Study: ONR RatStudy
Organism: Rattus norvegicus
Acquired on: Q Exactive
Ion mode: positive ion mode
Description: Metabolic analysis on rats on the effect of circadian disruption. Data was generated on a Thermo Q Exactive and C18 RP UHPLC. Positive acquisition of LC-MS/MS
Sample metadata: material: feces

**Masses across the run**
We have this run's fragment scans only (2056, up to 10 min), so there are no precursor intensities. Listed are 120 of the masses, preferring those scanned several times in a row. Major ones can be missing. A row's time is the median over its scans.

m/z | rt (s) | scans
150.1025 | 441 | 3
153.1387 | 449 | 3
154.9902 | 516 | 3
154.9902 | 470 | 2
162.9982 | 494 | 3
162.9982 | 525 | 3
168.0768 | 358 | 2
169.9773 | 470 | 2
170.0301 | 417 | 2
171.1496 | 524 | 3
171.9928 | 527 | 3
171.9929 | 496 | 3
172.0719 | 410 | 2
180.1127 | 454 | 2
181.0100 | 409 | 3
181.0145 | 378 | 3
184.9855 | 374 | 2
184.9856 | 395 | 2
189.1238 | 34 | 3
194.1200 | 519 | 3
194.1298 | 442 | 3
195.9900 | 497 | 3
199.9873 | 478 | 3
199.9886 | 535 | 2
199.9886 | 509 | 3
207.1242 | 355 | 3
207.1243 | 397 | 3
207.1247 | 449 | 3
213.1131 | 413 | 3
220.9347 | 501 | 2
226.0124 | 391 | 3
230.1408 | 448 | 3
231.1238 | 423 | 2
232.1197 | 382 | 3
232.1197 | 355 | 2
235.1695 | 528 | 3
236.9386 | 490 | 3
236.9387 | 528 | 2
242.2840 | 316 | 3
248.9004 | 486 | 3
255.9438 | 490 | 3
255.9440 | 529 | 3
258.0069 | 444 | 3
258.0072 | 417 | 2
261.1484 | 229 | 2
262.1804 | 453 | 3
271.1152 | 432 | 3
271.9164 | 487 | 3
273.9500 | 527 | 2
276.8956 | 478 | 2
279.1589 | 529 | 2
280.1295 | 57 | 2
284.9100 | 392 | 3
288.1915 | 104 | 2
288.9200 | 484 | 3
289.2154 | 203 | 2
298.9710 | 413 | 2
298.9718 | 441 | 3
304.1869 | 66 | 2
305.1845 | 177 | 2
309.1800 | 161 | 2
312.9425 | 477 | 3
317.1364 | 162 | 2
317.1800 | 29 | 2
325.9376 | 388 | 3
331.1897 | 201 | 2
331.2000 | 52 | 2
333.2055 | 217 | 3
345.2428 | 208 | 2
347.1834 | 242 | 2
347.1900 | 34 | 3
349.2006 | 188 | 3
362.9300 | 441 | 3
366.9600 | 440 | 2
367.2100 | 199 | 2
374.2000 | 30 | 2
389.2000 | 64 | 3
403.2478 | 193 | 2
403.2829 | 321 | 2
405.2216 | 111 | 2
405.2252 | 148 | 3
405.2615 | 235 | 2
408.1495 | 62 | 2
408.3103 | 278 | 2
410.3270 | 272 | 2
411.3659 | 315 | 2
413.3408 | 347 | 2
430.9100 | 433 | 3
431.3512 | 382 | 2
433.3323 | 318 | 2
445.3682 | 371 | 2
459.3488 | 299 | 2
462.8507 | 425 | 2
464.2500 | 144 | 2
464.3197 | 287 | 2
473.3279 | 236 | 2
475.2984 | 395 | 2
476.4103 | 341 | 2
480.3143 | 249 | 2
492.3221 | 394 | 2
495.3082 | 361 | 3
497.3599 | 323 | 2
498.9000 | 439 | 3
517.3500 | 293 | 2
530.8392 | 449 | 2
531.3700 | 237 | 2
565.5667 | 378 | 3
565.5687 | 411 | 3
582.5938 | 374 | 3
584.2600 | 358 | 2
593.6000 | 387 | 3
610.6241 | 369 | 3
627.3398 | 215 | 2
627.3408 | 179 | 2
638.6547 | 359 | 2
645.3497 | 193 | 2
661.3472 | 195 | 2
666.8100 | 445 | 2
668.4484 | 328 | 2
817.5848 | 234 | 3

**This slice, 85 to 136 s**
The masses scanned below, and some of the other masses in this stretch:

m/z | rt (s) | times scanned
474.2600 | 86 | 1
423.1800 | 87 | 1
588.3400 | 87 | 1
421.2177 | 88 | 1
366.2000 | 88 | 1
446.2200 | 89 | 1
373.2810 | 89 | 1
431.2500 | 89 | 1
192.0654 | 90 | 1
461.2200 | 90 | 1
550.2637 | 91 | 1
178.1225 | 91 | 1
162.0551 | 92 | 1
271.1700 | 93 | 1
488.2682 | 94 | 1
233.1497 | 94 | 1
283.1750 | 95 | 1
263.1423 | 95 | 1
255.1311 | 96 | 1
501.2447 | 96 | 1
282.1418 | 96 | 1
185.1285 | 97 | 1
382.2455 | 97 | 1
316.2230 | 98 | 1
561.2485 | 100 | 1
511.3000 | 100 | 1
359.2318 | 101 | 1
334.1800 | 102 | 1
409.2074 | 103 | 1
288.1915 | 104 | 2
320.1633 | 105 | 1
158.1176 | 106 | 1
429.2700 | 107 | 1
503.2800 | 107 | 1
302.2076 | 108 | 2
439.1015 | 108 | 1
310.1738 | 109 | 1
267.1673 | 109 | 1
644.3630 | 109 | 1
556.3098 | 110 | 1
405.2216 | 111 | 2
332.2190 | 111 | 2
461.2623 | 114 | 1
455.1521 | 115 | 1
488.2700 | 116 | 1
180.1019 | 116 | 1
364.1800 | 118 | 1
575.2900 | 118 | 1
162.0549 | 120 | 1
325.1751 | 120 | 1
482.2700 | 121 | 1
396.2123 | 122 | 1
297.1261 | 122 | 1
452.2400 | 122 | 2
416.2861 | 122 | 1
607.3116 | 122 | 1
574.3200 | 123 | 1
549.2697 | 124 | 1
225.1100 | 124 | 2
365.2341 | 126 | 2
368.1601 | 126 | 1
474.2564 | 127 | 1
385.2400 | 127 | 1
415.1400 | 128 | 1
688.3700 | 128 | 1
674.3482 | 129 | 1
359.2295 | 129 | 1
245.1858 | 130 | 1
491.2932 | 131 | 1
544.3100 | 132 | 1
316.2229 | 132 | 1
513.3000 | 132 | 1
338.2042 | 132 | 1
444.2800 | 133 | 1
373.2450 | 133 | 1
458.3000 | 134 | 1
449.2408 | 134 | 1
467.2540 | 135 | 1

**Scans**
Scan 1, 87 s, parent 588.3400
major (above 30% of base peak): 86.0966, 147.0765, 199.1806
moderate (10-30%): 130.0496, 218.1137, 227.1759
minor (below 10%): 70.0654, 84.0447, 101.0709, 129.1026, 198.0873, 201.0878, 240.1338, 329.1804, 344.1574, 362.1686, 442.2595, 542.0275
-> Likely formula C25H45N7O9 ([M+H]+, ion C25H46N7O9+). Likely class: Polypeptides.
Assigned peaks: 70.0654 = C4H8N+; 84.0447 = C4H6NO+; 86.0966 = C5H12N+; 101.0709 = C4H9N2O+; 129.1026 = C6H13N2O+; 130.0496 = C5H8NO3+; 147.0765 = C5H11N2O3+; 198.0873 = C8H12N3O3+; 199.1806 = C11H23N2O+; 227.1759 = C12H23N2O2+; 240.1338 = C11H18N3O3+; 344.1574 = C13H22N5O6+

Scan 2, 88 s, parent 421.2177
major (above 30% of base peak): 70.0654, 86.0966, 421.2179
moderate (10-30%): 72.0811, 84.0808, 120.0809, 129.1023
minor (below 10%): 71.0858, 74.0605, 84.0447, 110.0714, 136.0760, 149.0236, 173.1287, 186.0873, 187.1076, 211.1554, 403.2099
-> Low-mass fragments fit 136.0760 C8H10NO+, 120.0809 C8H10N+, 86.0966 C5H12N+, 84.0808 C5H10N+, 84.0447 C4H6NO+, 74.0605 C3H8NO+, 72.0811 C4H10N+, 71.0858 C5H11+, 70.0654 C4H8N+. Commonly read as 136.0760 (tyrosine immonium), 120.0809 (phenylalanine immonium), 86.0966 (leucine or isoleucine immonium), though other structures fit.

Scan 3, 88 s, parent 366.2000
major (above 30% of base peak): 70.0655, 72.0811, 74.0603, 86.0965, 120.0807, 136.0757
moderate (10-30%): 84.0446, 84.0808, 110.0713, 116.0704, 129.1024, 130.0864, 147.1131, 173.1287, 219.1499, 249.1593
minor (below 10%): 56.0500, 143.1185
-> Likely formula C18H27N3O5 ([M+H]+, ion C18H28N3O5+).
Assigned peaks: 56.0500 = C3H6N+; 70.0655 = C4H8N+; 72.0811 = C4H10N+; 74.0603 = C3H8NO+; 84.0446 = C4H6NO+; 84.0808 = C5H10N+; 86.0965 = C5H12N+; 110.0713 = C5H8N3+; 116.0704 = C5H10NO2+; 120.0807 = C8H10N+; 129.1024 = C6H13N2O+; 130.0864 = C6H12NO2+; 136.0757 = C8H10NO+; 143.1185 = C7H15N2O+; 147.1131 = C6H15N2O2+; 173.1287 = C8H17N2O2+; 219.1499 = C13H19N2O+; 249.1593 = C14H21N2O2+

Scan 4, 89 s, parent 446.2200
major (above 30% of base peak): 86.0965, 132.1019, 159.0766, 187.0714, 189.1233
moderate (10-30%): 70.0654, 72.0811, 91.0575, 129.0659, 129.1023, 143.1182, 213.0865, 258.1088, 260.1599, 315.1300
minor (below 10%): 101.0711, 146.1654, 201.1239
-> Low-mass fragments fit 159.0766 C6H11N2O3+, 146.1654 C7H20N3+, 143.1182 C7H15N2O+, 129.0659 C5H9N2O2+, 101.0711 C4H9N2O+, 86.0965 C5H12N+, 72.0811 C4H10N+, 70.0654 C4H8N+. Commonly read as 86.0965 (leucine or isoleucine immonium), 70.0654 (proline immonium), though other structures fit.

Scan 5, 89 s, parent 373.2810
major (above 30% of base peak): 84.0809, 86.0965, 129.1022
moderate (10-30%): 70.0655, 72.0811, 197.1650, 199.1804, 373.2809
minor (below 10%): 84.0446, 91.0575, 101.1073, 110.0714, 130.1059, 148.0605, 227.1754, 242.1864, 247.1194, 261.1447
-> Likely formula C18H36N4O4 ([M+H]+, ion C18H37N4O4+). Likely class: Polypeptides.
Assigned peaks: 70.0655 = C4H8N+; 72.0811 = C4H10N+; 84.0446 = C4H6NO+; 84.0809 = C5H10N+; 86.0965 = C5H12N+; 101.1073 = C5H13N2+; 110.0714 = C5H8N3+; 129.1022 = C6H13N2O+; 148.0605 = C5H10NO4+; 197.1650 = C11H21N2O+; 199.1804 = C11H23N2O+; 227.1754 = C12H23N2O2+; 242.1864 = C12H24N3O2+; 373.2809 = C18H37N4O4+ precursor
Structure candidates for C18H36N4O4 [M+H]+, most likely first: 8% Lys-Leu-Leu, CC(C)CC(NC(=O)C(CC(C)C)NC(=O)C(N)CCCCN)C(=O)O; 4% Lys-Leu-Ile, CCC(C)C(NC(=O)C(CC(C)C)NC(=O)C(N)CCCCN)C(=O)O; 4% Lys-Ile-Leu, CCC(C)C(NC(=O)C(N)CCCCN)C(=O)NC(CC(C)C)C(=O)O; 4% Lys-Ile-Ile, CCC(C)C(NC(=O)C(NC(=O)C(N)CCCCN)C(C)CC)C(=O)O; 80% other

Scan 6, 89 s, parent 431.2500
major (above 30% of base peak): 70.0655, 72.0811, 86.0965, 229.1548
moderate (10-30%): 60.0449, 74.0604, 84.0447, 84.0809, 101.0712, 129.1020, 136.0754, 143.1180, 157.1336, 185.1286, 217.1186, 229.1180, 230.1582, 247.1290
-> Likely formula C19H34N4O7 ([M+H]+, ion C19H35N4O7+).
Assigned peaks: 60.0449 = C2H6NO+; 70.0655 = C4H8N+; 72.0811 = C4H10N+; 74.0604 = C3H8NO+; 84.0447 = C4H6NO+; 84.0809 = C5H10N+; 86.0965 = C5H12N+; 101.0712 = C4H9N2O+; 129.1020 = C6H13N2O+; 136.0754 = C8H10NO+; 143.1180 = C7H15N2O+; 157.1336 = C8H17N2O+; 185.1286 = C9H17N2O2+; 217.1186 = C9H17N2O4+; 229.1180 = C10H17N2O4+; 229.1548 = C11H21N2O3+; 247.1290 = C10H19N2O5+

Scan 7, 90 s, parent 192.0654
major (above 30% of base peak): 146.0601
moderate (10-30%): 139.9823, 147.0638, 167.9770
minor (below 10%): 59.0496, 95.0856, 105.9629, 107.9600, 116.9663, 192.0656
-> Likely formula C10H9NO3 ([M+H]+, ion C10H10NO3+). This scan alone may not settle the call.
Assigned peaks: 146.0601 = C9H8NO+ loss of CH2O2; 192.0656 = C10H10NO3+ precursor

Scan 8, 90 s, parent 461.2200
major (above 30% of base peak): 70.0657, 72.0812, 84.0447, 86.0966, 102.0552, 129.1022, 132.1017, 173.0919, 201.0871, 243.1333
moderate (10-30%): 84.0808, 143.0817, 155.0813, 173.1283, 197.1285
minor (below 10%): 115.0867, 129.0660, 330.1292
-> Low-mass fragments fit 173.0919 C7H13N2O3+, 143.0817 C6H11N2O2+, 129.0660 C5H9N2O2+, 115.0867 C5H11N2O+, 102.0552 C4H8NO2+, 86.0966 C5H12N+, 84.0808 C5H10N+, 84.0447 C4H6NO+, 72.0812 C4H10N+, 70.0657 C4H8N+. Commonly read as 86.0966 (leucine or isoleucine immonium), 84.0808 (lysine or pipecolate immonium), 84.0447 (glutamate or glutamine fragment), though other structures fit.

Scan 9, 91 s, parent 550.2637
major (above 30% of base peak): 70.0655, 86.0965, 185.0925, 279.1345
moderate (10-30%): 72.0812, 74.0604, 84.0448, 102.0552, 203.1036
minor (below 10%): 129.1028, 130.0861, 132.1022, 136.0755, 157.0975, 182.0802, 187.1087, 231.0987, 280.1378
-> Likely formula C24H35N7O8 ([M+H]+, ion C24H36N7O8+).
Assigned peaks: 70.0655 = C4H8N+; 72.0812 = C4H10N+; 74.0604 = C3H8NO+; 84.0448 = C4H6NO+; 86.0965 = C5H12N+; 102.0552 = C4H8NO2+; 129.1028 = C6H13N2O+; 130.0861 = C6H12NO2+; 132.1022 = C6H14NO2+; 136.0755 = C8H10NO+; 157.0975 = C7H13N2O2+; 185.0925 = C8H13N2O3+; 187.1087 = C8H15N2O3+
Structure candidates for C24H35N7O8 [M+H]+, most likely first: 7% N=C(N)NCCCC(NC(=O)C(N)CC(=O)O)C(=O)N1CCCC1C(=O)NC(Cc1ccc(O)cc1)C(=O)O (in silico); 6% N=C(N)NCCCC(N)C(=O)NC(CC(=O)O)C(=O)N1CCCC1C(=O)NC(Cc1ccc(O)cc1)C(=O)O (in silico); 87% other

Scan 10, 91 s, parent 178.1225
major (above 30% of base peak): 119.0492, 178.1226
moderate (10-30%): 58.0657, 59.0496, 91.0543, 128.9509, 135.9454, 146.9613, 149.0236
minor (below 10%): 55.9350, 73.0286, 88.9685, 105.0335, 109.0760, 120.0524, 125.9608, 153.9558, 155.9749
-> Tentatively trimethyl(phenacyl)azanium, C[N+](C)(C)CC(=O)c1ccccc1 (C11H16NO, [M]+).
Assigned peaks: 58.0657 = C3H8N+; 59.0496 = C3H7O+; 91.0543 = C7H7+ loss of C4H9NO; 105.0335 = C7H5O+ loss of C4H11N; 119.0492 = C8H7O+ loss of C3H9N; 178.1226 = C11H16NO+ precursor
Structure candidates for C11H16NO [M]+, most likely first: 61% trimethyl(phenacyl)azanium, C[N+](C)(C)CC(=O)c1ccccc1; 39% other

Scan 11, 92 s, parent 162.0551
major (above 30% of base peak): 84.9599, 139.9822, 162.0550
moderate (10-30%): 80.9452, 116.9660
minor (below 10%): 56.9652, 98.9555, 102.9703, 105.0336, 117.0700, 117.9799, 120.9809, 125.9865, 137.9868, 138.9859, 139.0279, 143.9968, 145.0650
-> The ion is C9H8NO2+. Possibly formed in the source. Much of the strong signal is not assigned to this ion.

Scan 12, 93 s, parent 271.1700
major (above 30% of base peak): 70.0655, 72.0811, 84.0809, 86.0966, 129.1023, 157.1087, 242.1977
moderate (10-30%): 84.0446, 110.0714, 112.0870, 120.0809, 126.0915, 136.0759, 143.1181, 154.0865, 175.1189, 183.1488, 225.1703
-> Low-mass fragments fit 120.0809 C8H10N+, 86.0966 C5H12N+, 84.0809 C5H10N+, 72.0811 C4H10N+, 70.0655 C4H8N+. Commonly read as 120.0809 (phenylalanine immonium), 86.0966 (leucine or isoleucine immonium), 84.0809 (lysine or pipecolate immonium), though other structures fit.

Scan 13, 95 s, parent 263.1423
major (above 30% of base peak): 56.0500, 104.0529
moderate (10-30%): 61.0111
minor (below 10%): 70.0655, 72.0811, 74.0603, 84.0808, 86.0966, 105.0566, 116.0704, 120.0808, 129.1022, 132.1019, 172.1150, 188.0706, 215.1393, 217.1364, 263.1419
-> The ion is C11H23N2O3S+. Likely class: Carboxylic acids and derivatives.
Assigned peaks: 56.0500 = C3H6N+; 61.0111 = C2H5S+; 74.0603 = C3H8NO+; 86.0966 = C5H12N+; 104.0529 = C4H10NS+; 132.1019 = C6H14NO2+; 215.1393 = C10H19N2O3+ loss of CH4S; 263.1419 = C11H23N2O3S+ precursor

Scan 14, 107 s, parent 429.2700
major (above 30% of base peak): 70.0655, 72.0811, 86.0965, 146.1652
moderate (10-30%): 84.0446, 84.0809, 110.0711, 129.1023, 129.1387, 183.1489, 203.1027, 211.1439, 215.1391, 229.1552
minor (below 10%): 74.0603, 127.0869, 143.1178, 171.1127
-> Likely formula C20H36N4O6 ([M+H]+, ion C20H37N4O6+). Likely class: Polypeptides.
Assigned peaks: 70.0655 = C4H8N+; 72.0811 = C4H10N+; 74.0603 = C3H8NO+; 84.0446 = C4H6NO+; 84.0809 = C5H10N+; 86.0965 = C5H12N+; 110.0711 = C5H8N3+; 127.0869 = C6H11N2O+; 129.1023 = C6H13N2O+; 129.1387 = C7H17N2+; 143.1178 = C7H15N2O+; 146.1652 = C7H20N3+; 171.1127 = C8H15N2O2+; 183.1489 = C10H19N2O+; 203.1027 = C8H15N2O4+; 211.1439 = C11H19N2O2+; 215.1391 = C10H19N2O3+; 229.1552 = C11H21N2O3+

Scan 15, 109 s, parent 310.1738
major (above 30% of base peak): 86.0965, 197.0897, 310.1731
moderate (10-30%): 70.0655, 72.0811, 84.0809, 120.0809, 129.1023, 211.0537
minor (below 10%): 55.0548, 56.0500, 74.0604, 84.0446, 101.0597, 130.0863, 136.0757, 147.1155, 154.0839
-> Likely formula C13H25N3O4 ([M+Na]+, ion C13H25N3NaO4+).
Assigned peaks: 55.0548 = C4H7+; 56.0500 = C3H6N+; 70.0655 = C4H8N+; 72.0811 = C4H10N+; 74.0604 = C3H8NO+; 84.0446 = C4H6NO+; 84.0809 = C5H10N+; 86.0965 = C5H12N+; 101.0597 = C5H9O2+; 120.0809 = C8H10N+; 129.1023 = C6H13N2O+; 130.0863 = C6H12NO2+; 136.0757 = C8H10NO+; 154.0839 = C6H13NNaO2+; 197.0897 = C7H14N2NaO3+; 310.1731 = C13H25N3NaO4+ precursor

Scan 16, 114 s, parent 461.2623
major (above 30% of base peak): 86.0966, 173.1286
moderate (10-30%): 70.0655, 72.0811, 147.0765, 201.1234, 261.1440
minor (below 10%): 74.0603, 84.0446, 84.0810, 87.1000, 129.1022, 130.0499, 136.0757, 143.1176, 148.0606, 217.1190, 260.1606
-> Likely formula C20H36N4O8 ([M+H]+, ion C20H37N4O8+).
Assigned peaks: 70.0655 = C4H8N+; 72.0811 = C4H10N+; 74.0603 = C3H8NO+; 84.0446 = C4H6NO+; 84.0810 = C5H10N+; 86.0966 = C5H12N+; 129.1022 = C6H13N2O+; 130.0499 = C5H8NO3+; 136.0757 = C8H10NO+; 143.1176 = C7H15N2O+; 147.0765 = C5H11N2O3+; 148.0606 = C5H10NO4+; 173.1286 = C8H17N2O2+; 201.1234 = C9H17N2O3+; 217.1190 = C9H17N2O4+; 260.1606 = C11H22N3O4+; 261.1440 = C11H21N2O5+

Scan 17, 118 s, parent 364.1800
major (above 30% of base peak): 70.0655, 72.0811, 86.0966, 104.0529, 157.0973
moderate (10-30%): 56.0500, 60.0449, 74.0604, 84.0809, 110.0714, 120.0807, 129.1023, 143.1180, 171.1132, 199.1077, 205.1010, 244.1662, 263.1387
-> Low-mass fragments fit 120.0807 C8H10N+, 86.0966 C5H12N+, 84.0809 C5H10N+, 74.0604 C3H8NO+, 72.0811 C4H10N+, 70.0655 C4H8N+, 60.0449 C2H6NO+, 56.0500 C3H6N+. Commonly read as 86.0966 (leucine or isoleucine immonium), 84.0809 (lysine or pipecolate immonium), 70.0655 (proline immonium), though other structures fit.

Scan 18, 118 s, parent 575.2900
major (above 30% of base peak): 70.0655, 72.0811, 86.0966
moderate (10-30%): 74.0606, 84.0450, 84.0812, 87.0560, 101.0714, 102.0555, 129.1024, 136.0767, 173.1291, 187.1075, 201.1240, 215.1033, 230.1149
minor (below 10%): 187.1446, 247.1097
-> Low-mass fragments fit 136.0767 C8H10NO+, 102.0555 C4H8NO2+, 101.0714 C4H9N2O+, 87.0560 C3H7N2O+, 86.0966 C5H12N+, 84.0812 C5H10N+, 84.0450 C4H6NO+, 74.0606 C3H8NO+, 72.0811 C4H10N+, 70.0655 C4H8N+. Commonly read as 86.0966 (leucine or isoleucine immonium), 84.0812 (lysine or pipecolate immonium), 70.0655 (proline immonium), though other structures fit.

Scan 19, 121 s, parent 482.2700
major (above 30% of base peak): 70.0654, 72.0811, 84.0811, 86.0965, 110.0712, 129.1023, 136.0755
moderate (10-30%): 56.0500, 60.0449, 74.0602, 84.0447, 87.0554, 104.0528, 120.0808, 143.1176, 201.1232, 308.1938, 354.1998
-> Low-mass fragments fit 120.0808 C8H10N+, 110.0712 C5H8N3+, 87.0554 C3H7N2O+, 86.0965 C5H12N+, 84.0811 C5H10N+, 84.0447 C4H6NO+, 74.0602 C3H8NO+, 72.0811 C4H10N+, 70.0654 C4H8N+, 60.0449 C2H6NO+, 56.0500 C3H6N+. Commonly read as 120.0808 (phenylalanine immonium), 110.0712 (histidine immonium), 86.0965 (leucine or isoleucine immonium), though other structures fit. Formula candidates: C20H40N3O10+ 0.14.

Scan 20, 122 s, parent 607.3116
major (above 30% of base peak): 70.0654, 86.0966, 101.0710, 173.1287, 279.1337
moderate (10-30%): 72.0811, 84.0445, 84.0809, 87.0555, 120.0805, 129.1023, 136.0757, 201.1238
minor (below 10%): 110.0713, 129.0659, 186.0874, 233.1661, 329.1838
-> Likely formula C28H42N6O9 ([M+H]+, ion C28H43N6O9+). Likely class: Polypeptides.
Assigned peaks: 70.0654 = C4H8N+; 72.0811 = C4H10N+; 84.0445 = C4H6NO+; 84.0809 = C5H10N+; 86.0966 = C5H12N+; 87.0555 = C3H7N2O+; 101.0710 = C4H9N2O+; 110.0713 = C5H8N3+; 120.0805 = C8H10N+; 129.0659 = C5H9N2O2+; 129.1023 = C6H13N2O+; 136.0757 = C8H10NO+; 173.1287 = C8H17N2O2+; 186.0874 = C7H12N3O3+; 201.1238 = C9H17N2O3+; 233.1661 = C14H21N2O+; 279.1337 = C14H19N2O4+

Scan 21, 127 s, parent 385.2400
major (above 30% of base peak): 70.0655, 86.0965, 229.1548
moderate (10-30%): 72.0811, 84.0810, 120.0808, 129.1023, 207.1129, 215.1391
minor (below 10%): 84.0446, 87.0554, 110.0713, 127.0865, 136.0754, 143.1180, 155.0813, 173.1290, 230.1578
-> Low-mass fragments fit 120.0808 C8H10N+, 87.0554 C3H7N2O+, 86.0965 C5H12N+, 84.0810 C5H10N+, 84.0446 C4H6NO+, 72.0811 C4H10N+, 70.0655 C4H8N+. Commonly read as 120.0808 (phenylalanine immonium), 86.0965 (leucine or isoleucine immonium), 70.0655 (proline immonium), though other structures fit.

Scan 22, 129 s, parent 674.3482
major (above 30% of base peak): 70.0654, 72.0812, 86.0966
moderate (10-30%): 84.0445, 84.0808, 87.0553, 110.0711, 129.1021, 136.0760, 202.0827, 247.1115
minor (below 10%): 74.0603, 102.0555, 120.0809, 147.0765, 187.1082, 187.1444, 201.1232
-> Low-mass fragments fit 147.0765 C5H11N2O3+, 136.0760 C8H10NO+, 120.0809 C8H10N+, 110.0711 C5H8N3+, 102.0555 C4H8NO2+, 87.0553 C3H7N2O+, 86.0966 C5H12N+, 84.0808 C5H10N+, 84.0445 C4H6NO+, 74.0603 C3H8NO+, 72.0812 C4H10N+, 70.0654 C4H8N+. Commonly read as 84.0808 (lysine or pipecolate immonium), 70.0654 (proline immonium), though other structures fit.

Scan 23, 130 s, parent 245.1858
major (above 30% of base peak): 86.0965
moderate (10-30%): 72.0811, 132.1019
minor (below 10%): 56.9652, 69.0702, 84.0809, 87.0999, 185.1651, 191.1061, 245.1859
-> Putatively H-Leu-Ile-OH (C12H24N2O3, [M+H]+): CCC(C)C(NC(=O)C(N)CC(C)C)C(=O)O Isomers are not excluded. (Organic acids and derivatives > Carboxylic acids and derivatives).
Assigned peaks: 69.0702 = C5H9+; 72.0811 = C4H10N+; 84.0809 = C5H10N+; 86.0965 = C5H12N+; 132.1019 = C6H14NO2+; 185.1651 = C10H21N2O+ loss of C2H4O2; 245.1859 = C12H25N2O3+ precursor

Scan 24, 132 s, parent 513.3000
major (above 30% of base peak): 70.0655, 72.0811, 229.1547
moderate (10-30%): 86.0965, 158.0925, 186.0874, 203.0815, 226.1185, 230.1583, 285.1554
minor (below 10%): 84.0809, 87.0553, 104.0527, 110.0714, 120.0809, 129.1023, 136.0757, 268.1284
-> Likely formula C23H40N6O7 ([M+H]+, ion C23H41N6O7+).
Assigned peaks: 70.0655 = C4H8N+; 72.0811 = C4H10N+; 84.0809 = C5H10N+; 86.0965 = C5H12N+; 110.0714 = C5H8N3+; 120.0809 = C8H10N+; 129.1023 = C6H13N2O+; 136.0757 = C8H10NO+; 158.0925 = C6H12N3O2+; 186.0874 = C7H12N3O3+; 203.0815 = C11H11N2O2+; 226.1185 = C10H16N3O3+; 229.1547 = C11H21N2O3+; 268.1284 = C12H18N3O4+; 285.1554 = C12H21N4O4+
Structure candidates for C23H40N6O7 [M+H]+, most likely first: 10% CCC(C)C(NC(=O)C1CCCN1C(=O)C(NC(=O)C(C)NC(=O)C(N)CC(N)=O)C(C)C)C(=O)O (in silico); 4% CC(C)CC(NC(=O)C1CCCN1C(=O)C(NC(=O)C(C)NC(=O)C(N)CC(N)=O)C(C)C)C(=O)O (in silico); 86% other

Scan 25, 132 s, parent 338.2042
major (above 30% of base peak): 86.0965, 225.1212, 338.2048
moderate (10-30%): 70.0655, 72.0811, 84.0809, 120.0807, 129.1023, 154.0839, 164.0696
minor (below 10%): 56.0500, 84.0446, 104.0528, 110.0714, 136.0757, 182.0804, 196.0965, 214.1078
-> Likely formula C15H29N3O4 ([M+Na]+, ion C15H29N3NaO4+).
Assigned peaks: 56.0500 = C3H6N+; 70.0655 = C4H8N+; 72.0811 = C4H10N+; 84.0446 = C4H6NO+; 84.0809 = C5H10N+; 86.0965 = C5H12N+; 110.0714 = C5H8N3+; 120.0807 = C8H10N+; 129.1023 = C6H13N2O+; 136.0757 = C8H10NO+; 154.0839 = C6H13NNaO2+; 182.0804 = C9H12NO3+; 196.0965 = C10H14NO3+; 214.1078 = C10H16NO4+; 225.1212 = C9H18N2NaO3+; 338.2048 = C15H29N3NaO4+ precursor

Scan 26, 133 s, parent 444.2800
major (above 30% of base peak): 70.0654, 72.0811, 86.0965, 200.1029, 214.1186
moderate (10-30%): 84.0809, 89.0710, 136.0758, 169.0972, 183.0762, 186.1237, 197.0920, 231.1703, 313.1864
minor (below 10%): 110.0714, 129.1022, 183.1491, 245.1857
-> Likely formula C20H37N5O6 ([M+H]+, ion C20H38N5O6+).
Assigned peaks: 70.0654 = C4H8N+; 72.0811 = C4H10N+; 84.0809 = C5H10N+; 86.0965 = C5H12N+; 89.0710 = C3H9N2O+; 110.0714 = C5H8N3+; 129.1022 = C6H13N2O+; 136.0758 = C8H10NO+; 169.0972 = C8H13N2O2+; 183.0762 = C8H11N2O3+; 183.1491 = C10H19N2O+; 186.1237 = C8H16N3O2+; 197.0920 = C9H13N2O3+; 200.1029 = C8H14N3O3+; 214.1186 = C9H16N3O3+; 231.1703 = C11H23N2O3+; 245.1857 = C12H25N2O3+; 313.1864 = C14H25N4O4+

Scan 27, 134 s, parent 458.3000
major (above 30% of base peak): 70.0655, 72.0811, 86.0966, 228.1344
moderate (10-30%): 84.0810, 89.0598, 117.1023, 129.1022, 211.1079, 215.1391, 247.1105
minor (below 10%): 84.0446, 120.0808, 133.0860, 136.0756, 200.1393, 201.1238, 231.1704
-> Likely formula C21H39N5O6 ([M+H]+, ion C21H40N5O6+).
Assigned peaks: 70.0655 = C4H8N+; 72.0811 = C4H10N+; 84.0446 = C4H6NO+; 84.0810 = C5H10N+; 86.0966 = C5H12N+; 117.1023 = C5H13N2O+; 120.0808 = C8H10N+; 129.1022 = C6H13N2O+; 136.0756 = C8H10NO+; 200.1393 = C9H18N3O2+; 201.1238 = C9H17N2O3+; 211.1079 = C10H15N2O3+; 215.1391 = C10H19N2O3+; 228.1344 = C10H18N3O3+; 231.1704 = C11H23N2O3+
Structure candidates for C21H39N5O6 [M+H]+, most likely first: 7% CC(C)CC(NC(=O)C(NC(=O)C(CCC(N)=O)NC(=O)C(N)C(C)C)C(C)C)C(=O)O (in silico); 3% CCC(C)C(NC(=O)C(NC(=O)C(CCC(N)=O)NC(=O)C(N)C(C)C)C(C)C)C(=O)O (in silico); 90% other

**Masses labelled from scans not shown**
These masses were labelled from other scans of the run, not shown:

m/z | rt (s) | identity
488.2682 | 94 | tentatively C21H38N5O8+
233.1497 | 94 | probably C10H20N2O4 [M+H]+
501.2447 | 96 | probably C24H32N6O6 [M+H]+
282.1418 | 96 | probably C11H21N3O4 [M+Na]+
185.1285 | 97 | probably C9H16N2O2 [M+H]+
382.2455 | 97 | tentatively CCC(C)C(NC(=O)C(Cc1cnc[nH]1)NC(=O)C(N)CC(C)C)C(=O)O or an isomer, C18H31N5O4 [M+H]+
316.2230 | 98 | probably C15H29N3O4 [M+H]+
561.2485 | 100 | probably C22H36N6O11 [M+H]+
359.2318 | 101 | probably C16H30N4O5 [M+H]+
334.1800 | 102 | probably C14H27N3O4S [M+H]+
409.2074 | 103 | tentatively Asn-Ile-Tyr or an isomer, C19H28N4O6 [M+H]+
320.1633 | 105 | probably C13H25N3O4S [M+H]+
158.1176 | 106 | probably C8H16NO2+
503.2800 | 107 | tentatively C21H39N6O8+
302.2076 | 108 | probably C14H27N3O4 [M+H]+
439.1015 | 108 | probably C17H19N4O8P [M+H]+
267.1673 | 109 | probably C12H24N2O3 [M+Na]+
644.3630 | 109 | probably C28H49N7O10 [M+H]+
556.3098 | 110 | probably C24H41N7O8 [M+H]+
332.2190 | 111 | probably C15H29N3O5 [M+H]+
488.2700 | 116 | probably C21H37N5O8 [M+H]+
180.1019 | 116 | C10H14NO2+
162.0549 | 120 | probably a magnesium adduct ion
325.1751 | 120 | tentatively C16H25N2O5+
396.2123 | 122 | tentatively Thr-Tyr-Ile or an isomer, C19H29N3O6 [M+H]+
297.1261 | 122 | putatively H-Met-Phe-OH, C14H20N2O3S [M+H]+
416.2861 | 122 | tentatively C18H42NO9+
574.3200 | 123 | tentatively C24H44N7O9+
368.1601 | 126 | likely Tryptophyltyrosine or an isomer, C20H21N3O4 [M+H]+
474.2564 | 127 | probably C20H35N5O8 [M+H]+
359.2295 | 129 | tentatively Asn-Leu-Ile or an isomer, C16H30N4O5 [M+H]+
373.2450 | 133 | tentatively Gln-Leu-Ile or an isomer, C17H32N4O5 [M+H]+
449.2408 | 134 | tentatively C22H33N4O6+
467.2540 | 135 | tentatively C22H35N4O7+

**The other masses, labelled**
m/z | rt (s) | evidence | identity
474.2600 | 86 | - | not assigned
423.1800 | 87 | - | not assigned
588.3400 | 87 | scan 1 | probably C25H45N7O9 [M+H]+
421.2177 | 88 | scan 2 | not assigned
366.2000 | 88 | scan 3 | probably C18H27N3O5 [M+H]+
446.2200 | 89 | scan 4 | not assigned
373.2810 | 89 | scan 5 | probably C18H36N4O4 [M+H]+
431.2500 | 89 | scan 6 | probably C19H34N4O7 [M+H]+
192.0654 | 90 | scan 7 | probably C10H9NO3 [M+H]+
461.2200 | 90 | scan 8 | not assigned
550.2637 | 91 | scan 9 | probably C24H35N7O8 [M+H]+
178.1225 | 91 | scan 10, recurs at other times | tentatively trimethyl(phenacyl)azanium, C11H16NO [M]+ (perhaps background, or a peak's tail)
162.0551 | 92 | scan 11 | probably C9H8NO2+ (the spectrum may be mixed)
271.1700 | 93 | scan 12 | not assigned
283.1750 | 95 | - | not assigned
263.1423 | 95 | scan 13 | C11H23N2O3S+
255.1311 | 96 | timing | probably [M+Na]+ of the molecule that gives 233.1497 (C10H20N2O4)
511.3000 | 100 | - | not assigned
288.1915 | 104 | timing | probably [M+H]+ of the molecule that gives 310.1738 (C13H25N3O4)
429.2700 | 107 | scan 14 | probably C20H36N4O6 [M+H]+
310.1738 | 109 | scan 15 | probably C13H25N3O4 [M+Na]+
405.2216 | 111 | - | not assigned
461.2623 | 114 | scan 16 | probably C20H36N4O8 [M+H]+
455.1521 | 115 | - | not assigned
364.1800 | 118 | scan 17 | not assigned
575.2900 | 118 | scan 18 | not assigned
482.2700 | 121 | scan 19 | not assigned
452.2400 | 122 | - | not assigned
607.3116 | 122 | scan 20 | probably C28H42N6O9 [M+H]+
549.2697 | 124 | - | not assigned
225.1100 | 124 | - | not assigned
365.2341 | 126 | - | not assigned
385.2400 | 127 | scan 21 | not assigned
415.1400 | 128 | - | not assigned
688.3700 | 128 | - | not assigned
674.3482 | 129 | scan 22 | not assigned
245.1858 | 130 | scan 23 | putatively H-Leu-Ile-OH or an isomer, C12H24N2O3 [M+H]+
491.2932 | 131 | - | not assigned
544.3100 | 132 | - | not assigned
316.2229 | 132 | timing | probably [M+H]+ of the molecule that gives 338.2042 (C15H29N3O4)
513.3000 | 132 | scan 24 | probably C23H40N6O7 [M+H]+
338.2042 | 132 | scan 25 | probably C15H29N3O4 [M+Na]+
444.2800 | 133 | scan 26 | probably C20H37N5O6 [M+H]+
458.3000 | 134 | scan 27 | probably C21H39N5O6 [M+H]+

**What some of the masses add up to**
- At 94 s, 2 masses probably come from one molecule, C10H20N2O4: 233.1497 [M+H]+ and 255.1311 [M+Na]+.
- At 109 s, 2 masses probably come from one molecule, C13H25N3O4: 310.1738 [M+Na]+ and 288.1915 [M+H]+.
- At 132 s, 2 masses probably come from one molecule, C15H29N3O4: 338.2042 [M+Na]+ and 316.2229 [M+H]+.